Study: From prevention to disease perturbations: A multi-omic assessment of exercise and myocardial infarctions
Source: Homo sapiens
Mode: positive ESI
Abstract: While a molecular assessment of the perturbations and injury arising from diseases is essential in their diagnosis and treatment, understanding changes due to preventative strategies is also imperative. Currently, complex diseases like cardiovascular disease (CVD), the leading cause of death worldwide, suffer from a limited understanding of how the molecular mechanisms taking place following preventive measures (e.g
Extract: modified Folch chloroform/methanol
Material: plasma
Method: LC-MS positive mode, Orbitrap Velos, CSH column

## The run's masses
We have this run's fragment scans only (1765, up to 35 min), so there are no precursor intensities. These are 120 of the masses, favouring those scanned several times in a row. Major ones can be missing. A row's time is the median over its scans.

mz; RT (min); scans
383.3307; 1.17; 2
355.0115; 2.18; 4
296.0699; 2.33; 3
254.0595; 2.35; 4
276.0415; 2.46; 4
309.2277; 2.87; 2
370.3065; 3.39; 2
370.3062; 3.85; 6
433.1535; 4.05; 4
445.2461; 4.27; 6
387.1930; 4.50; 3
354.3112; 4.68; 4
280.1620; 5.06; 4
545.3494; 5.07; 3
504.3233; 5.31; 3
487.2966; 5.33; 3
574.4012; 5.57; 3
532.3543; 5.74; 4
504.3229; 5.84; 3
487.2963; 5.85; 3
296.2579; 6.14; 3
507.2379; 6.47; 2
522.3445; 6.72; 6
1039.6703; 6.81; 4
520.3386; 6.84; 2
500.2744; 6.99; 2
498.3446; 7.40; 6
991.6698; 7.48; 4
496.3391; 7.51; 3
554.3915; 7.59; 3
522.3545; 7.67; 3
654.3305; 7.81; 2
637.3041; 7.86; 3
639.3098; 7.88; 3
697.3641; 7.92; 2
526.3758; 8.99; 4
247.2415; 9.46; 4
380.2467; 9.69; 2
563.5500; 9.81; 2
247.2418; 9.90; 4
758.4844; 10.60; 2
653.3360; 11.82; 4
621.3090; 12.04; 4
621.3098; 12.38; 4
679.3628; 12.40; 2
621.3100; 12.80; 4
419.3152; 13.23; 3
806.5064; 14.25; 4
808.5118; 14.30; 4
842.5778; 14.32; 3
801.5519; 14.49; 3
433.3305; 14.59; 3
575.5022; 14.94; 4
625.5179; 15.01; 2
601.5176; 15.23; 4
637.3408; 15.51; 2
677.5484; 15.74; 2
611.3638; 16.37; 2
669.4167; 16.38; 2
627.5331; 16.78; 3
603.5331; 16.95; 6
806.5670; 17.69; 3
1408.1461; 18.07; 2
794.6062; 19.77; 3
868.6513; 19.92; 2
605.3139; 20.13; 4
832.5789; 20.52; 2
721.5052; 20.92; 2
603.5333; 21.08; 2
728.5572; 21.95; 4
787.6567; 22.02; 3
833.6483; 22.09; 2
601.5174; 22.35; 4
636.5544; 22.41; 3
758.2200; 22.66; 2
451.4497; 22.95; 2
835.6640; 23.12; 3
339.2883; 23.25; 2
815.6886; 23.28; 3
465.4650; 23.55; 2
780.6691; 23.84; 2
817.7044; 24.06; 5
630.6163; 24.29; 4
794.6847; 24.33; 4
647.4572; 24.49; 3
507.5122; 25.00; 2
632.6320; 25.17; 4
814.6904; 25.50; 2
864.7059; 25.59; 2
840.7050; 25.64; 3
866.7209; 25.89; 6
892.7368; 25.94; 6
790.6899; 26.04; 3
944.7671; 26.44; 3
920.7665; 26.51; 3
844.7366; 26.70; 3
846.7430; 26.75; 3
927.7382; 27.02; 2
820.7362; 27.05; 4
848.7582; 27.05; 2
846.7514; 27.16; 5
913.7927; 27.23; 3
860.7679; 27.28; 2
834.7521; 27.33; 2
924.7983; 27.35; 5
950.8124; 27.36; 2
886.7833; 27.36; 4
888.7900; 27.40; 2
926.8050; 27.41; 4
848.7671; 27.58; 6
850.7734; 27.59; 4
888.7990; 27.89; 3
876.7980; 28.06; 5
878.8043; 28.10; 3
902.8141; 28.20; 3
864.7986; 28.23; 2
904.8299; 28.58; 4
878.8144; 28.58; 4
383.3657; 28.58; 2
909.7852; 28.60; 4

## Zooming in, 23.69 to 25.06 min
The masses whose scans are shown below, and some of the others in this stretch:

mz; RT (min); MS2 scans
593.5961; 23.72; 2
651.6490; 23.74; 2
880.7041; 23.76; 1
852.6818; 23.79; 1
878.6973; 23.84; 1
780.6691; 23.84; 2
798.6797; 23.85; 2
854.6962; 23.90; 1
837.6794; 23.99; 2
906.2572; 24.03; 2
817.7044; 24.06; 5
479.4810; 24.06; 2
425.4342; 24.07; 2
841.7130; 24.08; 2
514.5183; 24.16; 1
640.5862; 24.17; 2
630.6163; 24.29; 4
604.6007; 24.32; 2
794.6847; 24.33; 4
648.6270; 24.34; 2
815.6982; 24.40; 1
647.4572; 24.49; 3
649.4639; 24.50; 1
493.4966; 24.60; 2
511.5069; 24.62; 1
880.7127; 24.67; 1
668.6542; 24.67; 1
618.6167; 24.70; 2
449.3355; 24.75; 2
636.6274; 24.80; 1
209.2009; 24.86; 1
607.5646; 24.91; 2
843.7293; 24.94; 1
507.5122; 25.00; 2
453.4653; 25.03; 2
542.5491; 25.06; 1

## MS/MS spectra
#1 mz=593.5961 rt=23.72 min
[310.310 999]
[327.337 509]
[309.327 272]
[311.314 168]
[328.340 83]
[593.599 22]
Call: Likely CCCCCCCCCCCCCCCCCC(=O)NCCNC(=O)CCCCCCCCCCCCCCCCC or a close isomer (C38H76N2O2, [M+H]+). Class: Fatty Acyls.
Fragment ions:
309.327 C20H41N2+
310.310 C20H40NO+
327.337 C20H43N2O+
593.599 precursor

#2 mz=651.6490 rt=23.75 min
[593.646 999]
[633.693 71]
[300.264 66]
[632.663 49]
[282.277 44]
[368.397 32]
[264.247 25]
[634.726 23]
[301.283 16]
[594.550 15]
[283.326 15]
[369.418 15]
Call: Reads as inorganic or metal-containing ion. This scan alone may not settle the call.

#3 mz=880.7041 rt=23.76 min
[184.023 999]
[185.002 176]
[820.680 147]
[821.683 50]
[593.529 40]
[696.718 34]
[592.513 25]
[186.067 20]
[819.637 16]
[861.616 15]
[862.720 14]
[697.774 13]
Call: Tentative composition C52H97NO7P+. The selected precursor is its M+2 isotope peak.

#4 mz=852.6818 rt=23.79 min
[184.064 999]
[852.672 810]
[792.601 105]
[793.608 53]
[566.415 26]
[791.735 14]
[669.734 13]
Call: Tentative composition C50H95NO7P+. This scan alone may not settle the call.
Fragment ions:
792.601 C47H85O7P+•
793.608 C47H86O7P+

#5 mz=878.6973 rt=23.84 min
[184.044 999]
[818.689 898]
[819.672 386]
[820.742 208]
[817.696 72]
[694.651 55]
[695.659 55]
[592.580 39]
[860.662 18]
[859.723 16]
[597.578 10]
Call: Tentative composition C52H97NO7P+.

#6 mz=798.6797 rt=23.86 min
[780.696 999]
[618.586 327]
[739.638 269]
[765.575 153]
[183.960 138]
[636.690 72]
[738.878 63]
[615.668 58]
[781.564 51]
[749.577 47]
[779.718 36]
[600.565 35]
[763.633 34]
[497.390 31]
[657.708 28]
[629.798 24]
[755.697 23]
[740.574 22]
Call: Ion formula C47H92NO8+; adduct and structure open. This scan alone may not settle the call.

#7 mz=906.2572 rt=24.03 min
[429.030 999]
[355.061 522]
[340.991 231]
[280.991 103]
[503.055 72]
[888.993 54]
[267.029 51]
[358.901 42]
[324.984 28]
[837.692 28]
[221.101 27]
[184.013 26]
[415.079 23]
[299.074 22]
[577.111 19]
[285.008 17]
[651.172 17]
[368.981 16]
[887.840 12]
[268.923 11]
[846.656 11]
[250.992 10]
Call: Reads as siloxane background ion. This scan alone may not settle the call.

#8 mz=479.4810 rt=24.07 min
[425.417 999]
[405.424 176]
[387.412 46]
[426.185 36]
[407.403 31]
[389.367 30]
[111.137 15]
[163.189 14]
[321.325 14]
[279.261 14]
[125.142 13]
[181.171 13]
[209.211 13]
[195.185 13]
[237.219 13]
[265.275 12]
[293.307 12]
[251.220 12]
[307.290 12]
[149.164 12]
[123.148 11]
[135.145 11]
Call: Tentative composition C32H63O2+. Another ion of the same compound would help confirm this. Much of the strong signal is not assigned to this ion.

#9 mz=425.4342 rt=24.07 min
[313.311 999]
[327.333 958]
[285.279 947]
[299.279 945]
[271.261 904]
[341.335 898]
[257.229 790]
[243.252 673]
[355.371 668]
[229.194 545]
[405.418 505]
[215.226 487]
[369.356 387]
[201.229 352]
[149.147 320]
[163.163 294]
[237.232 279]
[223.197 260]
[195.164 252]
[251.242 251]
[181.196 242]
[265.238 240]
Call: Ion formula C28H57O2+; adduct and structure open. Much of the strong signal is not assigned to this ion.

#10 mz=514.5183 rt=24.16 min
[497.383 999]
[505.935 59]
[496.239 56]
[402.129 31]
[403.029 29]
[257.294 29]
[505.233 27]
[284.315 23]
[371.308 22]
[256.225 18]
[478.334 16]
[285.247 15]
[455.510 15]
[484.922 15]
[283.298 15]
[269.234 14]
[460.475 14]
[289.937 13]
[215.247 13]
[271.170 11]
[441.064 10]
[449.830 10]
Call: Tentative composition C32H68NO3+. Another ion of the same compound would help confirm this. Much of the strong signal is not assigned to this ion.

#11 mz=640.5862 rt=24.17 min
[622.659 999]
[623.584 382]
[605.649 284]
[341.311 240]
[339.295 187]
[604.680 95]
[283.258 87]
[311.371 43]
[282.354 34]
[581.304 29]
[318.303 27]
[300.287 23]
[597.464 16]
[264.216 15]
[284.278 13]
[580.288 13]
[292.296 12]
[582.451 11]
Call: Ion formula C39H78NO5+; adduct and structure open.

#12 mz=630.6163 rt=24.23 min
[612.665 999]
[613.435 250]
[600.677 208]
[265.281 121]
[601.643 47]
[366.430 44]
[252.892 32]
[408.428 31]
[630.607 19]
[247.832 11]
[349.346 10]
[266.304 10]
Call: Reads as inorganic or metal-containing ion.

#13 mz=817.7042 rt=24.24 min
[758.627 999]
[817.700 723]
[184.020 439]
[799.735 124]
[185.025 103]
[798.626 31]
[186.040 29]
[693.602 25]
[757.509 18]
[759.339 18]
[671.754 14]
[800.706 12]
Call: Tentative composition C47H96N2O6P+. The selected precursor is its M+2 isotope peak.

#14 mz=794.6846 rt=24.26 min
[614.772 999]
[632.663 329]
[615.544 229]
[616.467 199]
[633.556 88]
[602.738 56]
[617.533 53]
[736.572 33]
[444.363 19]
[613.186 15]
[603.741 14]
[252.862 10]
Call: Ion formula C48H92NO7+; adduct and structure open. This scan alone may not settle the call. Much of the strong signal is not assigned to this ion.

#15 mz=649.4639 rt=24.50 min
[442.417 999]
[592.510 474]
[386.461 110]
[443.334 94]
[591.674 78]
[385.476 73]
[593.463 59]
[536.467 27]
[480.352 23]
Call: Ion formula C42H64O3P+; adduct and structure open. The selected precursor is its M+2 isotope peak.

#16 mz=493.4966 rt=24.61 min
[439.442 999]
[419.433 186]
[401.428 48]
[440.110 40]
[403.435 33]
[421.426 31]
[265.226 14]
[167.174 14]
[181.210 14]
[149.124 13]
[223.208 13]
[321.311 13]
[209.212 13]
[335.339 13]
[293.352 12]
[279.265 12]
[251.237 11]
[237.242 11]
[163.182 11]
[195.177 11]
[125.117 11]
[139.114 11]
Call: Tentative composition C33H65O2+. This scan alone may not settle the call. Much of the strong signal is not assigned to this ion.

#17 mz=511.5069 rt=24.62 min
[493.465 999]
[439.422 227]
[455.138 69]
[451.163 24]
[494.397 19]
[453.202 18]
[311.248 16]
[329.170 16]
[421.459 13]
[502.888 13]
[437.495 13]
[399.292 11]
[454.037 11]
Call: Tentative composition C33H67O3+. This scan alone may not settle the call. Much of the strong signal is not assigned to this ion.

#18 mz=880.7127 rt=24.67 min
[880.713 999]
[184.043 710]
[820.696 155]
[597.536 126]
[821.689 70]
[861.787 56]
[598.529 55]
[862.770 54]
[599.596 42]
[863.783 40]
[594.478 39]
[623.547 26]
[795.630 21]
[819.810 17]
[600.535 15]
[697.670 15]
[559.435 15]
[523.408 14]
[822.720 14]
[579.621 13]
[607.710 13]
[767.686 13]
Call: Likely the lipid PC O-44:4 (C52H98NO7P, [M+H]+). This scan alone may not settle the call.
Fragment ions:
597.536 C37H74O3P+
598.529 C36H73NO3P+
599.596 C38H79O4+
820.696 C50H95NO5P+
880.713 precursor

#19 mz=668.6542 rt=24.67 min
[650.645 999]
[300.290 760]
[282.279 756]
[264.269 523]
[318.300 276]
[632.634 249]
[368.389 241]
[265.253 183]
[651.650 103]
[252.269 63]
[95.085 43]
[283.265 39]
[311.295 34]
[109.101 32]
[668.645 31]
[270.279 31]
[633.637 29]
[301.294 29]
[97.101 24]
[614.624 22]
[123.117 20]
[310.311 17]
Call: Likely the lipid Cer 42:0;O3 (C42H85NO4, [M+H]+).
Fragment ions:
95.085 C7H11+
252.269 C17H34N+
264.269 C18H34N+
265.253 C18H33O+
282.279 C18H36NO+
300.290 C18H38NO2+
318.300 C18H40NO3+
368.389 C24H50NO+
632.634 C42H82NO2+
650.645 C42H84NO3+

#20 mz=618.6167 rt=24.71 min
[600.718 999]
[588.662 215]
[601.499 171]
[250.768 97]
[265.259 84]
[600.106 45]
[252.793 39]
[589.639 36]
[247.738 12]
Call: Reads as inorganic or metal-containing ion.

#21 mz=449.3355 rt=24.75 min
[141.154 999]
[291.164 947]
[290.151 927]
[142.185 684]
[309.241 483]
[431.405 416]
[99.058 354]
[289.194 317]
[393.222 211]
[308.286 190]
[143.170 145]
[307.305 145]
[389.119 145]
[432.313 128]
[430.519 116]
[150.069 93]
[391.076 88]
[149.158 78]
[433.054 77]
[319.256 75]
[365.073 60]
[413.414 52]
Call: Tentative composition C26H45N2O4+. This scan alone may not settle the call. Much of the strong signal is not assigned to this ion.

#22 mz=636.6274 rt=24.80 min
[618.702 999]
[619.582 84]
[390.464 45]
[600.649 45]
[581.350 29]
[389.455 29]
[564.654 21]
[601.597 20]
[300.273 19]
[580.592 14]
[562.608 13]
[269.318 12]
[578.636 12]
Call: Tentative composition C41H82NO3+. This scan alone may not settle the call. Much of the strong signal is not assigned to this ion.

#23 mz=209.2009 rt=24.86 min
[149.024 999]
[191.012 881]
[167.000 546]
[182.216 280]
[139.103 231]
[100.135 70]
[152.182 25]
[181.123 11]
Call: Ion formula C13H25N2+; adduct and structure open. This scan alone may not settle the call. Much of the strong signal is not assigned to this ion.

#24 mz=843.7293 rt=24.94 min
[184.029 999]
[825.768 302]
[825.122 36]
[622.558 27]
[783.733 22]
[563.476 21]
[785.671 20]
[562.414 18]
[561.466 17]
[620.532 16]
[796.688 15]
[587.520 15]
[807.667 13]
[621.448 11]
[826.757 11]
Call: Lipid SM 44:1;O2 (C49H99N2O6P, [M+H]+); chains and positions are not fixed. This scan alone may not settle the call.
Fragment ions:
184.029 C8H9O3P+•

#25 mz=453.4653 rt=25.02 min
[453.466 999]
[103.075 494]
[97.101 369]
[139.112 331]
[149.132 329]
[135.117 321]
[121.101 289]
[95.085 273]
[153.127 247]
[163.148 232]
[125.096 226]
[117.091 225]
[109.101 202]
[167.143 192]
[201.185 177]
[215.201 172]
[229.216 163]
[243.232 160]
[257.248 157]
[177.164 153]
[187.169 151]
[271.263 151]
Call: Tentative composition C30H61O2+.
Fragment ions:
95.085 C7H11+
97.101 C7H13+
103.075 C5H11O2+
109.101 C8H13+
117.091 C6H13O2+
121.101 C9H13+
125.096 C8H13O+
135.117 C10H15+
139.112 C9H15O+
149.132 C11H17+
153.127 C10H17O+
163.148 C12H19+
167.143 C11H19O+
177.164 C13H21+
187.169 C11H23O2+
201.185 C12H25O2+
215.201 C13H27O2+
229.216 C14H29O2+
243.232 C15H31O2+
257.248 C16H33O2+
271.263 C17H35O2+
453.466 precursor

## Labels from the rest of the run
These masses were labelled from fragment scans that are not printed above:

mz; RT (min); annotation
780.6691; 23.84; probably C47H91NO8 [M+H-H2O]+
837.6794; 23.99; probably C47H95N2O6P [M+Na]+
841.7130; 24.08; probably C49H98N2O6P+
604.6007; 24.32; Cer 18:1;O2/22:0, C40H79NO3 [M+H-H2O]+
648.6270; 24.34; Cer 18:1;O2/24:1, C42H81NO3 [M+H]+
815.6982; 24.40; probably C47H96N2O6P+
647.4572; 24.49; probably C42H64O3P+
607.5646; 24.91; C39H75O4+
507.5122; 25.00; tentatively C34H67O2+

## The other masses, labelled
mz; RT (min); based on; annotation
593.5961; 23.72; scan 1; likely CCCCCCCCCCCCCCCCCC(=O)NCCNC(=O)CCCCCCCCCCCCCCCCC or an isomer, C38H76N2O2 [M+H]+, usually a lab contaminant
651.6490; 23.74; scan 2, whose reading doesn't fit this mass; unknown
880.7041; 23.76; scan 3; perhaps an isotope peak of C52H97NO7P+
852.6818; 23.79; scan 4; tentatively C50H95NO7P+
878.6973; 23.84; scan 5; tentatively C52H97NO7P+
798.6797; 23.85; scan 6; probably C47H92NO8+
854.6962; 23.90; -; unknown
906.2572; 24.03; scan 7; probably a siloxane background ion
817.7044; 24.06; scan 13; perhaps an isotope peak of C47H96N2O6P+
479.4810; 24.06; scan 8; tentatively C32H63O2+ (the spectrum may be mixed)
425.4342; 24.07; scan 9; probably C28H57O2+ (the spectrum may be mixed)
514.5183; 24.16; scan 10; tentatively C32H68NO3+ (the spectrum may be mixed)
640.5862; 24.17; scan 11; probably C39H78NO5+
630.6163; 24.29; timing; probably [M+H-H2O]+ of the molecule that gives 648.6270 (Cer 18:1;O2/24:1)
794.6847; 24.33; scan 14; probably C48H92NO7+ (the spectrum may be mixed)
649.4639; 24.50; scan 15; perhaps an isotope peak of C42H64O3P+
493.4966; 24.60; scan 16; tentatively C33H65O2+ (the spectrum may be mixed)
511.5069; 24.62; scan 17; tentatively C33H67O3+ (the spectrum may be mixed)
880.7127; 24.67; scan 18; likely PC O-44:4, C52H98NO7P [M+H]+
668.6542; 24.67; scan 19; likely Cer 42:0;O3, C42H85NO4 [M+H]+
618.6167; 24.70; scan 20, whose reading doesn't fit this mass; unknown
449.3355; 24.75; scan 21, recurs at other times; tentatively C26H45N2O4+ (the spectrum may be mixed) (perhaps background, or a peak's tail)
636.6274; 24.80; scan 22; tentatively C41H82NO3+ (the spectrum may be mixed)
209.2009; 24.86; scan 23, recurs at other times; probably C13H25N2+ (the spectrum may be mixed) (perhaps background, or a peak's tail)
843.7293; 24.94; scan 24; likely SM 44:1;O2, C49H99N2O6P [M+H]+
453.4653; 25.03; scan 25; tentatively C30H61O2+
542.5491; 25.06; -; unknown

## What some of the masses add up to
- At 24.34 min, 2 masses probably come from one molecule, Cer 18:1;O2/24:1 (C42H81NO3): 648.6270 [M+H]+ and 630.6163 [M+H-H2O]+.